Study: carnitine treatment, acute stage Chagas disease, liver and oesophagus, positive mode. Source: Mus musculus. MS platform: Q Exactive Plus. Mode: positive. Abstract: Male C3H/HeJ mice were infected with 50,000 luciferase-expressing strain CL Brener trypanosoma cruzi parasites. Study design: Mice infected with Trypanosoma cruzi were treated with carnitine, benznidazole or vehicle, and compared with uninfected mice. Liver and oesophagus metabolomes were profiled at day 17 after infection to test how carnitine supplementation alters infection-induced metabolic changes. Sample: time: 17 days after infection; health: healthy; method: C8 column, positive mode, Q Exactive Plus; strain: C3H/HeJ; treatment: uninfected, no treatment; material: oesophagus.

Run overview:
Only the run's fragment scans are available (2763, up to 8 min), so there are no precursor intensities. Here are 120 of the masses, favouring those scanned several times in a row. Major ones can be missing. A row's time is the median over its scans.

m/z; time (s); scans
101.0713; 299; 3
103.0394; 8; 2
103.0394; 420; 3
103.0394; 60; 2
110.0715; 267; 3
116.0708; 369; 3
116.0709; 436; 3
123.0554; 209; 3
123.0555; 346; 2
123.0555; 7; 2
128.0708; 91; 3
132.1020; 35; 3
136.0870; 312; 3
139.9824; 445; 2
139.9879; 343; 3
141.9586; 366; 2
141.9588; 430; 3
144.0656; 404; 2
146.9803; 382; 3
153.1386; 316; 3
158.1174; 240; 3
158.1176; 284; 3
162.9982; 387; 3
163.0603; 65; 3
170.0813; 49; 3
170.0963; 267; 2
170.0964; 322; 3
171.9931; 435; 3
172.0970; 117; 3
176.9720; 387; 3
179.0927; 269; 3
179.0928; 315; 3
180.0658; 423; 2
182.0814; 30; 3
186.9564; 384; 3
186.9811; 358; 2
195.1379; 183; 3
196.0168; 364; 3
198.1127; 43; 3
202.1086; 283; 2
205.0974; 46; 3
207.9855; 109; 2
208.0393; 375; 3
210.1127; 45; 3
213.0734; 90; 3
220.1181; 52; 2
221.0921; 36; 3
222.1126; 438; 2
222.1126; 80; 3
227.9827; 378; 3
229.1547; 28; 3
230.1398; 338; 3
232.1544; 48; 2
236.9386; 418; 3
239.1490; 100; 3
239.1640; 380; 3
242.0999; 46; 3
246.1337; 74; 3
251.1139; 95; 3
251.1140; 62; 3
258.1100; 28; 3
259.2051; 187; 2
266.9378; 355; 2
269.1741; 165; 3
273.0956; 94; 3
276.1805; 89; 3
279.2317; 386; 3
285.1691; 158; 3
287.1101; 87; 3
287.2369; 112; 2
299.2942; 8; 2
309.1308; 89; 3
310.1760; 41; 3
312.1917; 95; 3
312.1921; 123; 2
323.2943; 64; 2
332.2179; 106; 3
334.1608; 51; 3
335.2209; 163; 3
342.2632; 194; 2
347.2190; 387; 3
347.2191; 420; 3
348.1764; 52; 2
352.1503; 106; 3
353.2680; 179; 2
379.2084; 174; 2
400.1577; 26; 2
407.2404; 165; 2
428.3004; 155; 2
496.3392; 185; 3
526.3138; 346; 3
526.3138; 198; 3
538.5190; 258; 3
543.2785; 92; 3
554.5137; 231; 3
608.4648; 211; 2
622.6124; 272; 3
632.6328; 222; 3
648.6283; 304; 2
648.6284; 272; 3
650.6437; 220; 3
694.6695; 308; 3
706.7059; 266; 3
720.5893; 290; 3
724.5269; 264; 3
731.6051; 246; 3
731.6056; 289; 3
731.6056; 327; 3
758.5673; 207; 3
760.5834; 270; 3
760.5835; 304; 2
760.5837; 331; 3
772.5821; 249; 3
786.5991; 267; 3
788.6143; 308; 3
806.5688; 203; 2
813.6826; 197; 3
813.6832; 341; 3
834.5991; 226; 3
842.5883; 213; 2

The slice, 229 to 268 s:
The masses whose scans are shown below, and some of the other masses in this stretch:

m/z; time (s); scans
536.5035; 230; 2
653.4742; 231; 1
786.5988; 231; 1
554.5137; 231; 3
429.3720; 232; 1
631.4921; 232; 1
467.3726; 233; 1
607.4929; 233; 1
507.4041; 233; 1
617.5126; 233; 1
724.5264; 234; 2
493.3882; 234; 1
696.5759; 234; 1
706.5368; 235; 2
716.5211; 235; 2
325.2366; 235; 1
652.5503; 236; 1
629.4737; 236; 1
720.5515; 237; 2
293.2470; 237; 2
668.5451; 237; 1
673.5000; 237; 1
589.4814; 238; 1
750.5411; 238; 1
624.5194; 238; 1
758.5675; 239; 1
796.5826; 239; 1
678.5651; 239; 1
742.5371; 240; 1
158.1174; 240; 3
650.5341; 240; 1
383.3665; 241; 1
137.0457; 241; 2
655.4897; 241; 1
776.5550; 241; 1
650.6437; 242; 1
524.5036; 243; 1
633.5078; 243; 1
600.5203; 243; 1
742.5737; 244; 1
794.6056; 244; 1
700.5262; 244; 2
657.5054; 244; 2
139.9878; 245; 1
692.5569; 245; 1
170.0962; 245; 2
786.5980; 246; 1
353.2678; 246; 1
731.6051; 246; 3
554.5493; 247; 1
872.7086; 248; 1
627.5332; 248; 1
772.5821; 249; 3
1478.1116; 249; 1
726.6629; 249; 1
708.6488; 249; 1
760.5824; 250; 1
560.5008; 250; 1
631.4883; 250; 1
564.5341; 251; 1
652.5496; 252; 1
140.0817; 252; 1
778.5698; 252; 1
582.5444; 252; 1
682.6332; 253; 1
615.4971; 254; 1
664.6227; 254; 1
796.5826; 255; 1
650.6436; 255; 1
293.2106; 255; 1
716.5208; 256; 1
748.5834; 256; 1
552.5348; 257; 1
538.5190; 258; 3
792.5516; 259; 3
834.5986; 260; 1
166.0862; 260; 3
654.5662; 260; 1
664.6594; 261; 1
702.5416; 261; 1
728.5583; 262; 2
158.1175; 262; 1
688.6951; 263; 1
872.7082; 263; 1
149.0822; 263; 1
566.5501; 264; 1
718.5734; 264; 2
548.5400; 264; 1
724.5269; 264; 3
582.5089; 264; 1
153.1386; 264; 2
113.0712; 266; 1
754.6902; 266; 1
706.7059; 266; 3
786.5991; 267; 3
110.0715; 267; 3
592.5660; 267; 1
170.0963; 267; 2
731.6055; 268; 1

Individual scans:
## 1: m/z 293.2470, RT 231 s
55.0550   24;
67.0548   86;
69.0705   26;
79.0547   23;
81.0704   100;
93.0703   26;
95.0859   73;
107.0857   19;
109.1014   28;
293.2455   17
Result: A weak lead: FA 18:3 methyl ester, C19H32O2, [M+H]+. (p = 0.82).
Peak assignments:
  293.2455: precursor
  109.1014: C8H13+
  107.0857: C8H11+
  95.0859: C7H11+
  93.0703: C7H9+
  81.0704: C6H9+
  79.0547: C6H7+
  69.0705: C5H9+
  67.0548: C5H7+
  55.0550: C4H7+

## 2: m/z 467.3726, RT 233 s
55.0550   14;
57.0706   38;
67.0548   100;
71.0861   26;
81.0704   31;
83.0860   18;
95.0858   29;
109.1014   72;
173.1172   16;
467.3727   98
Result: Ion formula probably C28H51O5+. (p = 0.81).
Peak assignments:
  467.3727: precursor
  173.1172: C9H17O3+
  109.1014: C8H13+
  95.0858: C7H11+
  83.0860: C6H11+
  81.0704: C6H9+
  71.0861: C5H11+
  67.0548: C5H7+
  57.0706: C4H9+
  55.0550: C4H7+

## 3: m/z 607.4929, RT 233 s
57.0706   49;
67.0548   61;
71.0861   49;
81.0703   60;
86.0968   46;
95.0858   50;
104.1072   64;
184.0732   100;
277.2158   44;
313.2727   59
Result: By mass alone: 104.1072 C5H14NO+, 95.0858 C7H11+, 86.0968 C5H12N+, 81.0703 C6H9+, 71.0861 C5H11+, 67.0548 C5H7+, 57.0706 C4H9+. Often a marker: 104.1072 (choline); isomers are possible. Formula: undetermined. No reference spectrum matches.

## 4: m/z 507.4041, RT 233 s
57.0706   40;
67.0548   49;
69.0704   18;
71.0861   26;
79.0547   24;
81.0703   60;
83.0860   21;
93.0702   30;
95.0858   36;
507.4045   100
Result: Ion formula probably C31H55O5+.
Peak assignments:
  507.4045: precursor
  95.0858: C7H11+
  93.0702: C7H9+
  83.0860: C6H11+
  81.0703: C6H9+
  79.0547: C6H7+
  71.0861: C5H11+
  69.0704: C5H9+
  67.0548: C5H7+
  57.0706: C4H9+

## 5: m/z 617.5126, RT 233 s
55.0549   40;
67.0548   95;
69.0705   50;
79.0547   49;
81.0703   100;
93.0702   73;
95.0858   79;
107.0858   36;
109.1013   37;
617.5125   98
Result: Ion formula probably C39H69O5+. (p = 0.70).
Peak assignments:
  617.5125: precursor
  109.1013: C8H13+
  107.0858: C8H11+
  95.0858: C7H11+
  93.0702: C7H9+
  81.0703: C6H9+
  79.0547: C6H7+
  69.0705: C5H9+
  67.0548: C5H7+
  55.0549: C4H7+

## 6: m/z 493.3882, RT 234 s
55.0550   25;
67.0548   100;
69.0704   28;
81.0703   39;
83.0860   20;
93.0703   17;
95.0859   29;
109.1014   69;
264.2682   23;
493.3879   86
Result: Ion formula C30H53O5+; adduct and structure open. (p = 0.92).
Peak assignments:
  493.3879: precursor
  109.1014: C8H13+
  95.0859: C7H11+
  93.0703: C7H9+
  83.0860: C6H11+
  81.0703: C6H9+
  69.0704: C5H9+
  67.0548: C5H7+
  55.0550: C4H7+

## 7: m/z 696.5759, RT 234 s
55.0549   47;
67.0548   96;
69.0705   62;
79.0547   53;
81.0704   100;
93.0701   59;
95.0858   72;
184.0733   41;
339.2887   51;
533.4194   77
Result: Candidate ion formulas, none certain: C41H78NO7+ 0.90. Top candidate: [M+H]+ of C41H77NO7. Under C41H78NO7+: fragments: 339.2887 C21H39O3+, 95.0858 C7H11+, 93.0701 C7H9+, 81.0704 C6H9+, 79.0547 C6H7+, 69.0705 C5H9+, 67.0548 C5H7+, 55.0549 C4H7+. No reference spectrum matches.

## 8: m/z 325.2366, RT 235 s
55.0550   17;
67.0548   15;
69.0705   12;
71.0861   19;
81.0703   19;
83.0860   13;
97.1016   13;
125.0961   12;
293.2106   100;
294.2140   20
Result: A weak lead: FA 18:3;O2 methyl ester, C19H32O4, [M+H]+. (p = 0.63).
Peak assignments:
  293.2106: C18H29O3+
  125.0961: C8H13O+
  97.1016: C7H13+
  83.0860: C6H11+
  81.0703: C6H9+
  71.0861: C5H11+
  69.0705: C5H9+
  67.0548: C5H7+
  55.0550: C4H7+

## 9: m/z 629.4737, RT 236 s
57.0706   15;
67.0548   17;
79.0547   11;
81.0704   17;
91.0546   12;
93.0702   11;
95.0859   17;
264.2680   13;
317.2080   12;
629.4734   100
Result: Ion formula probably C37H66NaO6+.
Peak assignments:
  629.4734: precursor
  317.2080: C18H30NaO3+
  95.0859: C7H11+
  93.0702: C7H9+
  91.0546: C7H7+
  81.0704: C6H9+
  79.0547: C6H7+
  67.0548: C5H7+
  57.0706: C4H9+

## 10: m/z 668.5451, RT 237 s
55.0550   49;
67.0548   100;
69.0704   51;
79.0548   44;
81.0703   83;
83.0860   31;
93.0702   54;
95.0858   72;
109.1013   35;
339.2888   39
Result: Ion formula probably C39H74NO7+.
Peak assignments:
  339.2888: C21H39O3+
  109.1013: C8H13+
  95.0858: C7H11+
  93.0702: C7H9+
  83.0860: C6H11+
  81.0703: C6H9+
  79.0548: C6H7+
  69.0704: C5H9+
  67.0548: C5H7+
  55.0550: C4H7+

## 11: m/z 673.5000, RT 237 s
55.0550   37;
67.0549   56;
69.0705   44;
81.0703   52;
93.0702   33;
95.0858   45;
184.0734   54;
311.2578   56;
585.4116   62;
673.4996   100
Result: By mass alone: 95.0858 C7H11+, 93.0702 C7H9+, 81.0703 C6H9+, 69.0705 C5H9+, 67.0549 C5H7+, 55.0550 C4H7+. Candidate ion formulas, none certain: C36H69N2O9+ 0.29. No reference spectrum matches.

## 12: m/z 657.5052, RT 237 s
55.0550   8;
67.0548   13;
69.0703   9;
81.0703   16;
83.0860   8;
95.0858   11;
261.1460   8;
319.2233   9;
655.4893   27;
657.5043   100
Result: Ion formula C39H70NaO6+; adduct and structure open. (p = 0.95). Class: Glycerolipids. A better scan would help confirm this.
Peak assignments:
  657.5043: precursor
  261.1460: C14H22NaO3+
  95.0858: C7H11+
  83.0860: C6H11+
  81.0703: C6H9+
  69.0703: C5H9+
  67.0548: C5H7+
  55.0550: C4H7+

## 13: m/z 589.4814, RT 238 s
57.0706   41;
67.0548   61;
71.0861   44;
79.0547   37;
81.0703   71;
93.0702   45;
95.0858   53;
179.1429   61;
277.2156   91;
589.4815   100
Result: Candidate ion formulas, none certain: C37H65O5+ 0.90. Under C37H65O5+: assigned ions: 277.2156 C18H29O2+, 179.1429 C12H19O+, 95.0858 C7H11+, 93.0702 C7H9+, 81.0703 C6H9+, 79.0547 C6H7+, 71.0861 C5H11+, 67.0548 C5H7+, 57.0706 C4H9+. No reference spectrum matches.

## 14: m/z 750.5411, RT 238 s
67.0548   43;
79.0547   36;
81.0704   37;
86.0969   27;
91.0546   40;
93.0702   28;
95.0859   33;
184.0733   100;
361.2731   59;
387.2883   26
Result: Ion formula probably C43H77NO7P+. A better scan would help confirm this. (p = 0.69).
Peak assignments:
  361.2731: C23H37O3+
  184.0733: C5H15NO4P+
  95.0859: C7H11+
  93.0702: C7H9+
  91.0546: C7H7+
  86.0969: C5H12N+
  81.0704: C6H9+
  79.0547: C6H7+
  67.0548: C5H7+

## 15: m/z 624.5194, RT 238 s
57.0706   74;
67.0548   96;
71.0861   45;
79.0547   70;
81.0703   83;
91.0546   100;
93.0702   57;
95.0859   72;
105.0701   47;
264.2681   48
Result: Ion formula C37H70NO6+; adduct and structure open. (p = 0.95).
Peak assignments:
  264.2681: C18H34N+
  105.0701: C8H9+
  95.0859: C7H11+
  93.0702: C7H9+
  91.0546: C7H7+
  81.0703: C6H9+
  79.0547: C6H7+
  71.0861: C5H11+
  67.0548: C5H7+
  57.0706: C4H9+

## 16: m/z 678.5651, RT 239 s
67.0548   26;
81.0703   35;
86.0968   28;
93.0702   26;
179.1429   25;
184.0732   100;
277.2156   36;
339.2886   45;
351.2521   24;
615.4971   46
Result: By mass alone: 93.0702 C7H9+, 86.0968 C5H12N+, 81.0703 C6H9+, 67.0548 C5H7+. Formula: undetermined. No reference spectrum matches.

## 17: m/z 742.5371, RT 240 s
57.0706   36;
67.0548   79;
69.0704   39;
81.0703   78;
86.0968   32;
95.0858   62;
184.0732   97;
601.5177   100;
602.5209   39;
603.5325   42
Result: Ion formula C39H78NNaO8P+; adduct and structure open. (p = 0.92). Class: Glycerophospholipids. Another ion of the same compound would help confirm this.
Peak assignments:
  603.5325: C37H72NaO4+
  601.5177: C37H70NaO4+
  95.0858: C7H11+
  86.0968: C5H12N+
  81.0703: C6H9+
  69.0704: C5H9+
  67.0548: C5H7+
  57.0706: C4H9+

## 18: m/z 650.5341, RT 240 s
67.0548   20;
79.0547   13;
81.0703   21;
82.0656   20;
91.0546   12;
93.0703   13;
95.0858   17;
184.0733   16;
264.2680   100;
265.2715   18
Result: Ion formula probably C39H72NO6+. (p = 0.59).
Peak assignments:
  264.2680: C18H34N+
  95.0858: C7H11+
  93.0703: C7H9+
  91.0546: C7H7+
  81.0703: C6H9+
  79.0547: C6H7+
  67.0548: C5H7+

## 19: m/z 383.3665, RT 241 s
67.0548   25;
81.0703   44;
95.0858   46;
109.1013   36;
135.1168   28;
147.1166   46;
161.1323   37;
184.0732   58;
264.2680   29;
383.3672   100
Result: By mass alone: 161.1323 C12H17+, 147.1166 C11H15+, 135.1168 C10H15+, 109.1013 C8H13+, 95.0858 C7H11+, 81.0703 C6H9+, 67.0548 C5H7+. Formula: undetermined. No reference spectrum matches.

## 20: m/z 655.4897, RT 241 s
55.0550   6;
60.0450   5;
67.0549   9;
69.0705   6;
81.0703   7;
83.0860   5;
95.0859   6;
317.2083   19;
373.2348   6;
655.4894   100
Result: Ion formula probably C39H68NaO6+.
Peak assignments:
  655.4894: precursor
  373.2348: C21H34NaO4+
  317.2083: C18H30NaO3+
  95.0859: C7H11+
  83.0860: C6H11+
  81.0703: C6H9+
  69.0705: C5H9+
  67.0549: C5H7+
  55.0550: C4H7+

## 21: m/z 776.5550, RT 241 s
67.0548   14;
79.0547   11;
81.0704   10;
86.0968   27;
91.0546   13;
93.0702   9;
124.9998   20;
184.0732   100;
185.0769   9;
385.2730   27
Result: Ion formula probably C45H79NO7P+. (p = 0.85). Class: Glycerophospholipids.
Peak assignments:
  184.0732: C5H15NO4P+
  124.9998: C2H6O4P+
  93.0702: C7H9+
  91.0546: C7H7+
  86.0968: C5H12N+
  81.0704: C6H9+
  79.0547: C6H7+
  67.0548: C5H7+

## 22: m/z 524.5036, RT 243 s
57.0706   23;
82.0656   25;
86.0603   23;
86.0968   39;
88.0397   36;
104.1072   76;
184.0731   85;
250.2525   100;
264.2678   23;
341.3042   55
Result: By mass alone: 104.1072 C5H14NO+, 88.0397 C3H6NO2+, 86.0968 C5H12N+, 86.0603 C4H8NO+, 82.0656 C5H8N+, 57.0706 C4H9+. Often a marker: 104.1072 (choline); isomers are possible. Formula: undetermined. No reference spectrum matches.

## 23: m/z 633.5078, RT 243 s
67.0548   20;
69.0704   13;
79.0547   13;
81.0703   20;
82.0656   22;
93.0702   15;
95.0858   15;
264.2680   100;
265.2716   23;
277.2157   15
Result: Ion formula C39H69O6+; adduct and structure open. A better scan would help confirm this. Much of the strong signal is not assigned to this ion.

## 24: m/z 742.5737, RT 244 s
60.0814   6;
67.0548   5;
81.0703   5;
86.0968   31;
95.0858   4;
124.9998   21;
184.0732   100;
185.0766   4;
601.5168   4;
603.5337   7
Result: Level 3: PC O-34:3 | C42H80NO7P | [M+H]+. Sum composition; the individual chains are not resolved.
Peak assignments:
  603.5337: C39H71O4+
  184.0732: C5H15NO4P+
  124.9998: C2H6O4P+
  86.0968: C5H12N+
  81.0703: C6H9+
  67.0548: C5H7+
  60.0814: C3H10N+

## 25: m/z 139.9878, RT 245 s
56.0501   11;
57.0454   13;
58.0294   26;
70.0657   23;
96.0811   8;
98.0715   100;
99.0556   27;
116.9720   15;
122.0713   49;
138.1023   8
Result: Formula: undetermined. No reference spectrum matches.

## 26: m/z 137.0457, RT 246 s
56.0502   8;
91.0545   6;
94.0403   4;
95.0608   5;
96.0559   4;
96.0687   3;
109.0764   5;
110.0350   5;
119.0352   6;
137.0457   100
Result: Likely formula C5H4N4O ([M+H]+, ion C5H5N4O+).

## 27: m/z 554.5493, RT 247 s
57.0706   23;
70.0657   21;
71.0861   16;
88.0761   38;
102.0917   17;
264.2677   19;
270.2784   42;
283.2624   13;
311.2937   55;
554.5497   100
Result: Ion formula C35H72NO3+; adduct and structure open. (p = 0.99).
Peak assignments:
  554.5497: precursor
  71.0861: C5H11+
  57.0706: C4H9+

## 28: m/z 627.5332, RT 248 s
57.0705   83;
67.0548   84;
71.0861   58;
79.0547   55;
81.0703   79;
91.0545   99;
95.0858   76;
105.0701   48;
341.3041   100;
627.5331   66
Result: Ion formula probably C41H71O4+. (p = 0.51).
Peak assignments:
  627.5331: precursor
  105.0701: C8H9+
  95.0858: C7H11+
  91.0545: C7H7+
  81.0703: C6H9+
  79.0547: C6H7+
  71.0861: C5H11+
  67.0548: C5H7+
  57.0705: C4H9+

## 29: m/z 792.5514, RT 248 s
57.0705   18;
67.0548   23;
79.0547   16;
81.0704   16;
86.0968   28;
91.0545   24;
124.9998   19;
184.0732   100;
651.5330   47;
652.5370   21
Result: Ion formula probably C45H79NO8P+. (p = 0.85). Class: Glycerophospholipids.
Peak assignments:
  184.0732: C5H15NO4P+
  124.9998: C2H6O4P+
  91.0545: C7H7+
  86.0968: C5H12N+
  81.0704: C6H9+
  79.0547: C6H7+
  67.0548: C5H7+
  57.0705: C4H9+

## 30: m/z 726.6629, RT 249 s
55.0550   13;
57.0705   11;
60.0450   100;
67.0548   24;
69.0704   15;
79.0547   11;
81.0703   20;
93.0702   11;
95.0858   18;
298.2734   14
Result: By mass alone: 95.0858 C7H11+, 93.0702 C7H9+, 81.0703 C6H9+, 79.0547 C6H7+, 69.0704 C5H9+, 67.0548 C5H7+, 60.0450 C2H6NO+, 57.0705 C4H9+, 55.0550 C4H7+. Formula: undetermined. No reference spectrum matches.

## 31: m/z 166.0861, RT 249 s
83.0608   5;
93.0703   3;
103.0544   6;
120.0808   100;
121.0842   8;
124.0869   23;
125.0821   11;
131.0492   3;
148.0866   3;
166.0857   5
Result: Likely Phenylalanine, NC(Cc1ccccc1)C(=O)O (C9H11NO2, [M+H]+). (p = 0.89). Class: Carboxylic acids and derivatives.
Peak assignments:
  166.0857: precursor
  120.0808: C8H10N+ phenylalanine immonium
  103.0544: C8H7+
Chance of each structure for C9H11NO2 [M+H]+:
  Phenylalanine, NC(Cc1ccccc1)C(=O)O: 0.89
  something else: 0.11

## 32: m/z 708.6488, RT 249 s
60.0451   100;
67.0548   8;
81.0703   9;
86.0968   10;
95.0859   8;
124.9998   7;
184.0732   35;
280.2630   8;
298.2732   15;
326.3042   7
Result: By mass alone: 95.0859 C7H11+, 86.0968 C5H12N+, 81.0703 C6H9+, 67.0548 C5H7+, 60.0451 C2H6NO+. Formula: undetermined. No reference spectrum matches.

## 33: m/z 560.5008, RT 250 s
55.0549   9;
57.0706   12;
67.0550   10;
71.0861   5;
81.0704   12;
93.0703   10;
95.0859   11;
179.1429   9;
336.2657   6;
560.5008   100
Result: Ion formula probably C34H67NNaO3+. A better scan would help confirm this. (p = 0.70).
Peak assignments:
  560.5008: precursor
  179.1429: C12H19O+
  95.0859: C7H11+
  93.0703: C7H9+
  81.0704: C6H9+
  71.0861: C5H11+
  67.0550: C5H7+
  57.0706: C4H9+
  55.0549: C4H7+

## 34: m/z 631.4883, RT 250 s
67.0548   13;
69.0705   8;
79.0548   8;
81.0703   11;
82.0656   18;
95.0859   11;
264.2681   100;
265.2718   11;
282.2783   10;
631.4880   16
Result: Ion formula probably C37H68NaO6+. Another ion of the same compound would help confirm this. Much of the strong signal is not assigned to this ion.

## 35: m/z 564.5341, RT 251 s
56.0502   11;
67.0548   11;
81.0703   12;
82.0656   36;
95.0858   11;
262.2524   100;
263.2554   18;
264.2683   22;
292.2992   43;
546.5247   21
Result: A weak lead: Cer 36:2;O2, C36H69NO3, [M+H]+. (p = 0.52).
Peak assignments:
  546.5247: C36H68NO2+
  292.2992: C20H38N+
  264.2683: C18H34N+
  262.2524: C18H32N+
  95.0858: C7H11+
  82.0656: C5H8N+
  81.0703: C6H9+
  67.0548: C5H7+
  56.0502: C3H6N+

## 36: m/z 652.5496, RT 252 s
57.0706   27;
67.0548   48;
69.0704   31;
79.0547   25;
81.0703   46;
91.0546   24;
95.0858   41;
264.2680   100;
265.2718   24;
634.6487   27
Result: Ion formula C39H74NO6+; adduct and structure open. (p = 0.95). Class: Glycerolipids. Another ion of the same compound would help confirm this.
Peak assignments:
  264.2680: C18H34N+
  95.0858: C7H11+
  91.0546: C7H7+
  81.0703: C6H9+
  79.0547: C6H7+
  69.0704: C5H9+
  67.0548: C5H7+
  57.0706: C4H9+

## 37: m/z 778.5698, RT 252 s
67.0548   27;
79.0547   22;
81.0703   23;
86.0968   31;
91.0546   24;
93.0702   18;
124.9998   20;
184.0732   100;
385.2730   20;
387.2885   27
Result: Ion formula C45H81NO7P+; adduct and structure open. (p = 1.00). Class: Glycerophospholipids.
Peak assignments:
  387.2885: C25H39O3+
  184.0732: C5H15NO4P+
  124.9998: C2H6O4P+
  93.0702: C7H9+
  91.0546: C7H7+
  86.0968: C5H12N+
  81.0703: C6H9+
  79.0547: C6H7+
  67.0548: C5H7+

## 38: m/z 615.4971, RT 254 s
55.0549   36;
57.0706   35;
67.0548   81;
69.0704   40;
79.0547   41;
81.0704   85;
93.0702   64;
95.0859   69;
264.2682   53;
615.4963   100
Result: Likely formula C39H66O5 ([M+H]+, ion C39H67O5+). (p = 0.93). Class: Glycerolipids.
Peak assignments:
  615.4963: precursor
  95.0859: C7H11+
  93.0702: C7H9+
  81.0704: C6H9+
  79.0547: C6H7+
  69.0704: C5H9+
  67.0548: C5H7+
  57.0706: C4H9+
  55.0549: C4H7+

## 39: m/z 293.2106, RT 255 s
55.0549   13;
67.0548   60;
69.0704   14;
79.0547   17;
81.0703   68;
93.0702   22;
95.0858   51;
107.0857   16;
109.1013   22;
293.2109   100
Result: Ion formula C18H29O3+; adduct and structure open. (p = 1.00). Class: Fatty Acyls. May be an in-source fragment.
Peak assignments:
  293.2109: precursor
  109.1013: C8H13+
  107.0857: C8H11+
  95.0858: C7H11+
  93.0702: C7H9+
  81.0703: C6H9+
  79.0547: C6H7+
  69.0704: C5H9+
  67.0548: C5H7+
  55.0549: C4H7+

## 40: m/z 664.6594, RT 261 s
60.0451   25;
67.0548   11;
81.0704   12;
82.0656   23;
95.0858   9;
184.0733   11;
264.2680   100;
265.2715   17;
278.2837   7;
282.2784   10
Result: ceramide; Cer 18:1;O2/25:0; C43H85NO3; [M+H]+.
Peak assignments:
  278.2837: C19H36N+
  264.2680: C18H34N+
  95.0858: C7H11+
  82.0656: C5H8N+
  81.0704: C6H9+
  67.0548: C5H7+
  60.0451: C2H6NO+

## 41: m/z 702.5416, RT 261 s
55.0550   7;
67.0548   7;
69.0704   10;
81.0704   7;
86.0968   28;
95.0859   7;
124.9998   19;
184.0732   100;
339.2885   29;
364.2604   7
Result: Ion formula C39H77NO7P+; adduct and structure open. (p = 0.97). Class: Glycerophospholipids.
Peak assignments:
  364.2604: C18H39NO4P+
  184.0732: C5H15NO4P+
  124.9998: C2H6O4P+
  95.0859: C7H11+
  86.0968: C5H12N+
  81.0704: C6H9+
  69.0704: C5H9+
  67.0548: C5H7+
  55.0550: C4H7+

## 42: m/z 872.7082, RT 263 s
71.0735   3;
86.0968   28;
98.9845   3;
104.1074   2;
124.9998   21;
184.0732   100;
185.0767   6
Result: Fragments are those of a phosphatidylcholine. Mass fits PC 42:1, C50H98NO8P, as [M+H]+. Only the total of carbons and double bonds is known.
Peak assignments:
  184.0732: C5H15NO4P+
  124.9998: C2H6O4P+
  86.0968: C5H12N+

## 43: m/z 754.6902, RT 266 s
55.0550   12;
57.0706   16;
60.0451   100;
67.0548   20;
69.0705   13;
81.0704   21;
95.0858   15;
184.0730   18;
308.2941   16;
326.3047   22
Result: The ion is best explained as C46H92NO6+.
Peak assignments:
  326.3047: C20H40NO2+
  95.0858: C7H11+
  81.0704: C6H9+
  69.0705: C5H9+
  67.0548: C5H7+
  60.0451: C2H6NO+
  57.0706: C4H9+
  55.0550: C4H7+

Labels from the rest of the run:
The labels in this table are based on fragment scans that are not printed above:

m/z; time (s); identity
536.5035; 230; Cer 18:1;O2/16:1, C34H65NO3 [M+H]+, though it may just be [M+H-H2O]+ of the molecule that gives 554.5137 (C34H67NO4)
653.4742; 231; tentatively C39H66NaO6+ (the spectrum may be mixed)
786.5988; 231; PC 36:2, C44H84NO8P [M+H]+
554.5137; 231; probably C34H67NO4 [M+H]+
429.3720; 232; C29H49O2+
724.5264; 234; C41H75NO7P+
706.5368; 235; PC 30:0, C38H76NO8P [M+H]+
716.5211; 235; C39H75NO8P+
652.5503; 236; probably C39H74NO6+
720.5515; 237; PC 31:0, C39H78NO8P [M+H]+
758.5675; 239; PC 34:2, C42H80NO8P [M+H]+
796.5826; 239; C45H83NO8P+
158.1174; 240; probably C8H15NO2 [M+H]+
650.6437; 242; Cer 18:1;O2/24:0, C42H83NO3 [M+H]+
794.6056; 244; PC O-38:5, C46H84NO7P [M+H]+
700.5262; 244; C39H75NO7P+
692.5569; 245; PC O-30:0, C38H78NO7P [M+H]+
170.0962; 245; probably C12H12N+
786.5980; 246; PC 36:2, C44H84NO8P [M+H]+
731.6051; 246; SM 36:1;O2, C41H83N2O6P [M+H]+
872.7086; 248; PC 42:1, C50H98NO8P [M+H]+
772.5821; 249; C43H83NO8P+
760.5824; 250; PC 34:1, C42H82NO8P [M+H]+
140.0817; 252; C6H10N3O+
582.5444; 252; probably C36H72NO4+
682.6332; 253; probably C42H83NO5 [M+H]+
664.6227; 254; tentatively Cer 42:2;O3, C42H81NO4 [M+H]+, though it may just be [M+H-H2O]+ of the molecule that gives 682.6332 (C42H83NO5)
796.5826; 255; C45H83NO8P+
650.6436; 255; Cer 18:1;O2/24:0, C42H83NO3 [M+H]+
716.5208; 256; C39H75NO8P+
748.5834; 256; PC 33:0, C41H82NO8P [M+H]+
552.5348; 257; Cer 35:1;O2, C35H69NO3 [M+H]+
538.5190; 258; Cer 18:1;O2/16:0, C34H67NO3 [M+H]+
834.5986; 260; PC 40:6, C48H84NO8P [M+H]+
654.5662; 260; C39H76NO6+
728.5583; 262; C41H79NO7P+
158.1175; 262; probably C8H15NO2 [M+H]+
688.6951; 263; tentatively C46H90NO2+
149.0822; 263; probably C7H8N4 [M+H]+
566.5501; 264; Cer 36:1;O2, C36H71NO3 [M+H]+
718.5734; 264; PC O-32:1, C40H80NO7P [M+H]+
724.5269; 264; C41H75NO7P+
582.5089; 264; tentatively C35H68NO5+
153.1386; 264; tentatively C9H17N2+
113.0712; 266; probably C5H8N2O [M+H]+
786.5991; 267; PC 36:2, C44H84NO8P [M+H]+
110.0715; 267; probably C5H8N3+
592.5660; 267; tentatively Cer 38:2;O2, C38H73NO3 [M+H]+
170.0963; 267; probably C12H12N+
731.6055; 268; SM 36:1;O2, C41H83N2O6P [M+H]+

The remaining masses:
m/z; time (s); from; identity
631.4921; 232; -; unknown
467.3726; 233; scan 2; tentatively C28H51O5+
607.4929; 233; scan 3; unknown
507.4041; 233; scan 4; tentatively C31H55O5+
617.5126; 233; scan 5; tentatively C39H69O5+
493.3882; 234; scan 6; C30H53O5+
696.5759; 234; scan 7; unknown
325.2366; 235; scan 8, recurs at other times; tentatively FA 18:3;O2 methyl ester, C19H32O4 [M+H]+ (perhaps background, or a peak's tail)
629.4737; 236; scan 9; tentatively C37H66NaO6+
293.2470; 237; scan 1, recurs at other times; tentatively FA 18:3 methyl ester, C19H32O2 [M+H]+ (perhaps background, or a peak's tail)
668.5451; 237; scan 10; tentatively C39H74NO7+
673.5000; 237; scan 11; unknown
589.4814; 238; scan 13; unknown
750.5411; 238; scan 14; tentatively C43H77NO7P+
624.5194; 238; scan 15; C37H70NO6+
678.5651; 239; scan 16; unknown
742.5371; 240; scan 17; probably C39H78NNaO8P+
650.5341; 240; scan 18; tentatively C39H72NO6+
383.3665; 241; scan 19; unknown
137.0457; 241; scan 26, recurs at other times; probably C5H4N4O [M+H]+ (perhaps background, or a peak's tail)
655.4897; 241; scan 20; tentatively C39H68NaO6+
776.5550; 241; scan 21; tentatively C45H79NO7P+
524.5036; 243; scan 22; unknown
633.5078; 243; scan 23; probably C39H69O6+ (the spectrum may be mixed)
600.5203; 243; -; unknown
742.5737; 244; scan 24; PC O-34:3, C42H80NO7P [M+H]+
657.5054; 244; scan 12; probably C39H70NaO6+
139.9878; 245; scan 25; unknown
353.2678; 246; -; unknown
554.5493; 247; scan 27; C35H72NO3+
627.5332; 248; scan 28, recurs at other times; tentatively C41H71O4+ (perhaps background, or a peak's tail)
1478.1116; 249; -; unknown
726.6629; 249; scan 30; unknown
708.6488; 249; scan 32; unknown
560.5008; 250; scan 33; tentatively C34H67NNaO3+
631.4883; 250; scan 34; tentatively C37H68NaO6+ (the spectrum may be mixed)
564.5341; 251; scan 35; tentatively Cer 36:2;O2, C36H69NO3 [M+H]+
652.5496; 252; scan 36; probably C39H74NO6+
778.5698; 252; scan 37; C45H81NO7P+
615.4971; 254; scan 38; probably C39H66O5 [M+H]+
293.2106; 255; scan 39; C18H29O3+
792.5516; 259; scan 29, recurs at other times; tentatively C45H79NO8P+ (perhaps background, or a peak's tail)
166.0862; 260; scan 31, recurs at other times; likely Phenylalanine, C9H11NO2 [M+H]+ (perhaps background, or a peak's tail)
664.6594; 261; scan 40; Cer 18:1;O2/25:0, C43H85NO3 [M+H]+
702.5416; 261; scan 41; C39H77NO7P+
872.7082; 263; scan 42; PC 42:1, C50H98NO8P [M+H]+
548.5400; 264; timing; probably [M+H-H2O]+ of the molecule that gives 566.5501 (Cer 36:1;O2)
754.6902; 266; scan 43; C46H92NO6+
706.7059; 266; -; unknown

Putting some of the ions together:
- At 264 s, 2 masses probably come from one molecule, Cer 36:1;O2 (C36H71NO3): 566.5501 [M+H]+ and 548.5400 [M+H-H2O]+.